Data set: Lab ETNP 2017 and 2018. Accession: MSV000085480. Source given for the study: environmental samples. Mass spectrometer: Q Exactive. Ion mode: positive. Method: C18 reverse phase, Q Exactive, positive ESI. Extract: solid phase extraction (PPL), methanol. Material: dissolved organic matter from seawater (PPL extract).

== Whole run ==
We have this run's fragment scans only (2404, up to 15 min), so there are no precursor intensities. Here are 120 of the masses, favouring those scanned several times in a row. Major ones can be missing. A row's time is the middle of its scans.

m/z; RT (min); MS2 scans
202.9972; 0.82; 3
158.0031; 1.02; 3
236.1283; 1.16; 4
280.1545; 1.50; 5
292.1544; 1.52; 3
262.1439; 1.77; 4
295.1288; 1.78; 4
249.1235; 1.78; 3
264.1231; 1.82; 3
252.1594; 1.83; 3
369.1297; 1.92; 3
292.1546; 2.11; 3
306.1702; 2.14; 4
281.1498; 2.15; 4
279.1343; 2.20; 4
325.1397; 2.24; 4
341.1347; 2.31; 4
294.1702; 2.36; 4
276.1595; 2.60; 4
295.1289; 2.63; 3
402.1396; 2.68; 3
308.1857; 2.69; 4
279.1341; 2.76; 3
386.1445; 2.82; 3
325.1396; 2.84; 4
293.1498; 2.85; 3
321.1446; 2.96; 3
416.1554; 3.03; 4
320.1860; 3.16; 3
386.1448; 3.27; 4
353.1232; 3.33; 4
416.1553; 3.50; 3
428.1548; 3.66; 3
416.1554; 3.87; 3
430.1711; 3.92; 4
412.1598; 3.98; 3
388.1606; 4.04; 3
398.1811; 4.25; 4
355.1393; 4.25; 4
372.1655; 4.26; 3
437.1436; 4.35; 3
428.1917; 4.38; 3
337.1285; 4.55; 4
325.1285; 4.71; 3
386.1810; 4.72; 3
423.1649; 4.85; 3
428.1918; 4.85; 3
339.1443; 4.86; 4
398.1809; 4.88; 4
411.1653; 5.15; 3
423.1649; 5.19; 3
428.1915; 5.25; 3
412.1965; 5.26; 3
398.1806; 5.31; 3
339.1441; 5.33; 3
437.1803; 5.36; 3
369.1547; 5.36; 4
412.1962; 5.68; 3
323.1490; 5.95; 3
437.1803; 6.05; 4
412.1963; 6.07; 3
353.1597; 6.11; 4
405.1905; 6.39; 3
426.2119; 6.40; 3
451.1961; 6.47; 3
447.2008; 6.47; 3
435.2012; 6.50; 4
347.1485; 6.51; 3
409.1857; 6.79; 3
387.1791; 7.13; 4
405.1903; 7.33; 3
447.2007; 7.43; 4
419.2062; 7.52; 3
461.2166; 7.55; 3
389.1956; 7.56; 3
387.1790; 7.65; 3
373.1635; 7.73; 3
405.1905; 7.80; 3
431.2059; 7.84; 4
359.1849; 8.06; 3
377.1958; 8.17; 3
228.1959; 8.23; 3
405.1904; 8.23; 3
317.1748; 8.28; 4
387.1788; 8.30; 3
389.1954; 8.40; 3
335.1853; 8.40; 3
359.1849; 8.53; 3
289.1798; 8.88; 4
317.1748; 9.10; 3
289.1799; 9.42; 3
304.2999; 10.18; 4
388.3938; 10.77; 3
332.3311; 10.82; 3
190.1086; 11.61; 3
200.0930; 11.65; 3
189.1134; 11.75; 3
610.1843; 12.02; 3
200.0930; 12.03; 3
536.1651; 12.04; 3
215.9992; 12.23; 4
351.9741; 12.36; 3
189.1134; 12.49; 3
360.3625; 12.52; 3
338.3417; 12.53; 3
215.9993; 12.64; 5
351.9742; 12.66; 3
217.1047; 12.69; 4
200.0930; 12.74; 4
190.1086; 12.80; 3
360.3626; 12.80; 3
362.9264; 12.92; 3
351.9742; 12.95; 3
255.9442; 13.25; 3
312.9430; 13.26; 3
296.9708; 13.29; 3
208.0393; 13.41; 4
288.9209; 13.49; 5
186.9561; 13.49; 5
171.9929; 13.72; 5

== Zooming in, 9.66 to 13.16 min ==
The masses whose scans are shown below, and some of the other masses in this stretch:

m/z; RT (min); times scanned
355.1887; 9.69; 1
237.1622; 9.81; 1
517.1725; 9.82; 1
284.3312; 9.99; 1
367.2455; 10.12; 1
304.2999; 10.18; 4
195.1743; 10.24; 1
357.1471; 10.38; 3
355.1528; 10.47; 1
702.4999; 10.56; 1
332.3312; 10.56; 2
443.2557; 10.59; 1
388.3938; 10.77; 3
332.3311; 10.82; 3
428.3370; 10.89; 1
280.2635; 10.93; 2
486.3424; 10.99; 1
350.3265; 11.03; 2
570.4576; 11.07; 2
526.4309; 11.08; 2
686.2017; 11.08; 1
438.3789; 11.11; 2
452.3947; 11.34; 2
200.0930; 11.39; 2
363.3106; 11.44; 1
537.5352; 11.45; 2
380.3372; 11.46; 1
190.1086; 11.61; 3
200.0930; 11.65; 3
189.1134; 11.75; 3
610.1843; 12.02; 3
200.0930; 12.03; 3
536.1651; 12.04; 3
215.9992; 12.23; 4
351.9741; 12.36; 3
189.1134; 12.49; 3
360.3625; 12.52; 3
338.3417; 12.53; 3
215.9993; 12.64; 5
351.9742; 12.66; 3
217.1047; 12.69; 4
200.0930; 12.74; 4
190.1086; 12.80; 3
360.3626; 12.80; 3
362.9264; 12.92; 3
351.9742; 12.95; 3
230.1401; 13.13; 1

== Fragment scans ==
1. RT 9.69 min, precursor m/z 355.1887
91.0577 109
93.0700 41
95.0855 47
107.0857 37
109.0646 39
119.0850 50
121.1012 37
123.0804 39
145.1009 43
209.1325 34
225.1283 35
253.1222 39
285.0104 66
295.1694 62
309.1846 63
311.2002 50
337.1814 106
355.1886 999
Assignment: Best ion formula, uncertain: C20H28NaO4+. This ion alone may not settle the call. (p = 0.86).
Fragment ions: 93.0700 C7H9+ | 95.0855 C7H11+ | 107.0857 C8H11+ | 109.0646 C7H9O+ | 119.0850 C9H11+ | 121.1012 C9H13+ | 123.0804 C8H11O+ | 145.1009 C11H13+ | 209.1325 C16H17+ | 225.1283 C16H17O+ | 253.1222 C17H17O2+ | 295.1694 C20H23O2+ | 355.1886 precursor

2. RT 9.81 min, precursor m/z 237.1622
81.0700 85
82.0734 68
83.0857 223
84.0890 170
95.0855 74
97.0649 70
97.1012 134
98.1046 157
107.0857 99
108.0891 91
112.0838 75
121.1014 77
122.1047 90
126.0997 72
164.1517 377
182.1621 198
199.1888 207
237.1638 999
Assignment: By mass alone: 121.1014 C9H13+, 107.0857 C8H11+, 97.1012 C7H13+, 95.0855 C7H11+, 83.0857 C6H11+, 81.0700 C6H9+. No confident formula. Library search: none.

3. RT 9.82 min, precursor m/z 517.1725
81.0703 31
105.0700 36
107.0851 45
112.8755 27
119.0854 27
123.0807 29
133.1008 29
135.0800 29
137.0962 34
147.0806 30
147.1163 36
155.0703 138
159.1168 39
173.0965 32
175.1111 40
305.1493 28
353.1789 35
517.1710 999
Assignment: By mass alone: 159.1168 C12H15+, 155.0703 C8H11O3+, 137.0962 C9H13O+, 133.1008 C10H13+, 123.0807 C8H11O+, 119.0854 C9H11+, 105.0700 C8H9+, 81.0703 C6H9+. No confident formula. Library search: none.

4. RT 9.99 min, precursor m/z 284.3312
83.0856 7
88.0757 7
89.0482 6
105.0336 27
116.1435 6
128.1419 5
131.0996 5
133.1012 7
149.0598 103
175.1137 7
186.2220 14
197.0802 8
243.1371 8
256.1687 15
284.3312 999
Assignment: Best ion formula, uncertain: C19H42N+. This scan alone may not settle the call.

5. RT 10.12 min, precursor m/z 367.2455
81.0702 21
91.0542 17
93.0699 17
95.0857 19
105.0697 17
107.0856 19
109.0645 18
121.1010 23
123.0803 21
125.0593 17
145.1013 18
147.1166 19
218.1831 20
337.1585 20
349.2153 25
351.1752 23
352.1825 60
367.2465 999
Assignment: Composition C19H36NaO5+; not identified further. This ion alone may not settle the call. (p = 0.95).
Fragment ions: 81.0702 C6H9+ | 91.0542 C7H7+ | 93.0699 C7H9+ | 95.0857 C7H11+ | 105.0697 C8H9+ | 107.0856 C8H11+ | 109.0645 C7H9O+ | 121.1010 C9H13+ | 123.0803 C8H11O+ | 125.0593 C7H9O2+ | 145.1013 C11H13+ | 147.1166 C11H15+ | 367.2465 precursor

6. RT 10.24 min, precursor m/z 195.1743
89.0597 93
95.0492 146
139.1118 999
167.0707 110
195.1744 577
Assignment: Ion C13H23O+, likely [M+H]+ of C13H22O; structure open. (p = 0.86).
Fragment ions: 95.0492 C6H7O+ | 139.1118 C9H15O+ | 195.1744 precursor

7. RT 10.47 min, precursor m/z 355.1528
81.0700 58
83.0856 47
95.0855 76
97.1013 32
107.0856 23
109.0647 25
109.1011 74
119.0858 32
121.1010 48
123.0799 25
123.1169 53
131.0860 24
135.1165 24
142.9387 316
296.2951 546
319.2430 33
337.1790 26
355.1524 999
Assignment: By mass alone: 123.1169 C9H15+, 121.1010 C9H13+, 119.0858 C9H11+, 109.1011 C8H13+, 97.1013 C7H13+, 95.0855 C7H11+, 83.0856 C6H11+, 81.0700 C6H9+. No confident formula. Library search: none.

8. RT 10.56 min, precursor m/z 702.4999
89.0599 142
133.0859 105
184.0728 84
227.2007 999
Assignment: [M+NH4]+ of C34H68O13; probably CCCCCCCCCCCC(=O)OCCOCCOCCOCCOCCOCCOCCOCCOCCOCCOCCO or a near isomer. (p = 0.74).
Fragment ions: 89.0599 C4H9O2+ | 133.0859 C6H13O3+ | 227.2007 C14H27O2+

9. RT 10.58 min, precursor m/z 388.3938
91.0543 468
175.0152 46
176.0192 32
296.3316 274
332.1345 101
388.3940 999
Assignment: [M]+ of C27H50N; probably N-Benzyldimethylstearyl ammonium, CCCCCCCCCCCCCCCCCC[N+](C)(C)Cc1ccccc1 or a near isomer. (p = 0.88). Class: Benzene and substituted derivatives. This scan alone may not settle the call.
Fragment ions: 91.0543 C7H7+ | 296.3316 C20H42N+ | 388.3940 precursor

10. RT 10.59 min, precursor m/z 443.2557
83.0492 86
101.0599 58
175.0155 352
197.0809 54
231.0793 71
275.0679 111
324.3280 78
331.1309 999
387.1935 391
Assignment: Losses from the precursor: C4H8 to 387.1935. Candidate ion formulas, none certain: C23H40O6P+ 0.75. If right, neutral C23H39O6P, [M+H]+. Under C23H40O6P+: assigned ions: 387.1935 C19H32O6P+, 331.1309 C15H24O6P+, 275.0679 C11H16O6P+, 175.0155 C6H8O4P+, 101.0599 C5H9O2+, 83.0492 C5H7O+. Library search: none.

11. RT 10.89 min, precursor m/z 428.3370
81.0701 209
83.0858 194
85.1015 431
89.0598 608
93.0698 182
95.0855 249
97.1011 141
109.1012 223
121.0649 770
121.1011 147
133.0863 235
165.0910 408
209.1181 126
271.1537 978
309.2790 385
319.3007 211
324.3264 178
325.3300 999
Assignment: Ion C24H46NO5+, likely [M+NH4]+ of C24H42O5; structure open. (p = 0.96).
Fragment ions: 81.0701 C6H9+ | 83.0858 C6H11+ | 85.1015 C6H13+ | 93.0698 C7H9+ | 95.0855 C7H11+ | 97.1011 C7H13+ | 109.1012 C8H13+ | 121.0649 C8H9O+ | 121.1011 C9H13+ | 165.0910 C10H13O2+ | 209.1181 C12H17O3+ | 271.1537 C14H23O5+ | 309.2790 C20H37O2+ | 319.3007 C22H39O+ | 324.3264 C21H42NO+

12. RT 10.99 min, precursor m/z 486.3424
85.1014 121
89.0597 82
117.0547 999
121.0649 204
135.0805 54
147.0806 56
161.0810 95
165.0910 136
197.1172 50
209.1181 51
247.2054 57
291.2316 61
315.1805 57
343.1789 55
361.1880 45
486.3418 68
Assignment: [M+NH4]+ of C26H44O7; a weak lead is CCCCCCCCCc1ccc(OCCOCCOCCOCCOCC(=O)OC)cc1 or something close to it. (p = 0.51).
Fragment ions: 85.1014 C6H13+ | 117.0547 C5H9O3+ | 121.0649 C8H9O+ | 135.0805 C9H11O+ | 147.0806 C10H11O+ | 161.0810 C7H13O4+ | 165.0910 C10H13O2+ | 197.1172 C11H17O3+ | 209.1181 C12H17O3+ | 247.2054 C17H27O+ | 291.2316 C19H31O2+ | 315.1805 C16H27O6+ | 486.3418 precursor

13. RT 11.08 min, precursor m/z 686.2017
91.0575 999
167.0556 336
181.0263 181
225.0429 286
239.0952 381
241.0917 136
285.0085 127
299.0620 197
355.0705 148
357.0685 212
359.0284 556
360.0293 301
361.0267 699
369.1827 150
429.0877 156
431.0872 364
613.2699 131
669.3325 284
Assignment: No confident formula. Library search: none.

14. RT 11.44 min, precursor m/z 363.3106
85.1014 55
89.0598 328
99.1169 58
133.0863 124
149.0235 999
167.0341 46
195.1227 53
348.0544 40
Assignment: Ion C20H43O5+, likely [M+H]+ of C20H42O5; structure open.

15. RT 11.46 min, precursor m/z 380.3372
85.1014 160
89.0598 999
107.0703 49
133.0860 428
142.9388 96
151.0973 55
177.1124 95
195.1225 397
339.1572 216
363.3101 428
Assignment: Appears at about the same time as scan 14, and the two masses fit one molecule, C20H42O5, as [M+H]+ there and [M+NH4]+ here. [M+NH4]+ of C20H42O5; probably 3,6,9,12-Tetraoxatetracosan-1-ol, CCCCCCCCCCCCOCCOCCOCCOCCO or a near isomer. (p = 0.81).
Fragment ions: 85.1014 C6H13+ | 107.0703 C4H11O3+ | 151.0973 C6H15O4+ | 195.1225 C8H19O5+ | 363.3101 C20H43O5+

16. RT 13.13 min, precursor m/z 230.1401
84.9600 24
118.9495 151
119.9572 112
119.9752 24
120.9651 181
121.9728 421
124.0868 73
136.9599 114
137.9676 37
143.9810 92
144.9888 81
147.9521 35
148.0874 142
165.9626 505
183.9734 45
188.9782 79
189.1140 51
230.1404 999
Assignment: Best ion formula, uncertain: C12H16N5+. This ion alone may not settle the call. Much of the strong signal is not assigned to this ion.

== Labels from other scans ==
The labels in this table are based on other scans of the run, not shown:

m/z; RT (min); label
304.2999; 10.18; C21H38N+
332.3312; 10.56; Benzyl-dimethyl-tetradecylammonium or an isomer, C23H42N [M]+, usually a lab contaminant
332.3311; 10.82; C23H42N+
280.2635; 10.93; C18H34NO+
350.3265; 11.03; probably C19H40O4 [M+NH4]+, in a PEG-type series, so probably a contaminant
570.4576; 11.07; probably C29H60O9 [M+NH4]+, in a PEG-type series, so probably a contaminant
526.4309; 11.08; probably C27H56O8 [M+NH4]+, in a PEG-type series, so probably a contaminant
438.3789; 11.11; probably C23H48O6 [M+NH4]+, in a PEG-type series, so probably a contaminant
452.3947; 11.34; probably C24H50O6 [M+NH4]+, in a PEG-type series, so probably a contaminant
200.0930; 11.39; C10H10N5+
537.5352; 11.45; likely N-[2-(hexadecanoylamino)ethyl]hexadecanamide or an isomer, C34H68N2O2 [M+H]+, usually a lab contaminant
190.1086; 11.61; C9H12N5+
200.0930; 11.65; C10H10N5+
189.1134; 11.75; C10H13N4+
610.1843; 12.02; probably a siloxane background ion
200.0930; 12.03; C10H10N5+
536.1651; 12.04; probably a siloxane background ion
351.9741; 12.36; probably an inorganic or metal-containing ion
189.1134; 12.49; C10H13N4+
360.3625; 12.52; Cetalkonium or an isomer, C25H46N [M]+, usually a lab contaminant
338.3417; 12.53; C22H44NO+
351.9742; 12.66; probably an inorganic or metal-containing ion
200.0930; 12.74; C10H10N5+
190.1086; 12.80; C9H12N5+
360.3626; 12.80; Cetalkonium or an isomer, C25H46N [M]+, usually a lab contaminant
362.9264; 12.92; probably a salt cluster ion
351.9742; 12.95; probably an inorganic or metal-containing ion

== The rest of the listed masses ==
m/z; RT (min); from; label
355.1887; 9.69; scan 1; tentatively C20H28NaO4+
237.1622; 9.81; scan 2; no label
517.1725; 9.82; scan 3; no label
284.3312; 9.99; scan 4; tentatively C19H42N+
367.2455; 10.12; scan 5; probably C19H36NaO5+
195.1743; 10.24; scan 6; probably C13H22O [M+H]+
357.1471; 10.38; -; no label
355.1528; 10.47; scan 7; no label
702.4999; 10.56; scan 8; likely CCCCCCCCCCCC(=O)OCCOCCOCCOCCOCCOCCOCCOCCOCCOCCOCCO or an isomer, C34H68O13 [M+NH4]+, usually a lab contaminant
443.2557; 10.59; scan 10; no label
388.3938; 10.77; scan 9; likely N-Benzyldimethylstearyl ammonium or an isomer, C27H50N [M]+, usually a lab contaminant
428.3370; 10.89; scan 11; probably C24H42O5 [M+NH4]+
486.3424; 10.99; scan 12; tentatively CCCCCCCCCc1ccc(OCCOCCOCCOCCOCC(=O)OC)cc1 or an isomer, C26H44O7 [M+NH4]+, usually a lab contaminant
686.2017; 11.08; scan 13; no label
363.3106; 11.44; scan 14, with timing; probably [M+H]+ of the molecule that gives 380.3372 (likely 3,6,9,12-Tetraoxatetracosan-1-ol or an isomer), usually a lab contaminant
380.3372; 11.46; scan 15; likely 3,6,9,12-Tetraoxatetracosan-1-ol or an isomer, C20H42O5 [M+NH4]+, usually a lab contaminant
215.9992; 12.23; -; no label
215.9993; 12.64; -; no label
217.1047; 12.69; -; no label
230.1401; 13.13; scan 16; tentatively C12H16N5+ (the spectrum may be mixed)

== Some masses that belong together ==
- At 11.46 min, 2 masses probably come from one molecule, likely 3,6,9,12-Tetraoxatetracosan-1-ol or an isomer (C20H42O5), usually a lab contaminant: 380.3372 [M+NH4]+ and 363.3106 [M+H]+.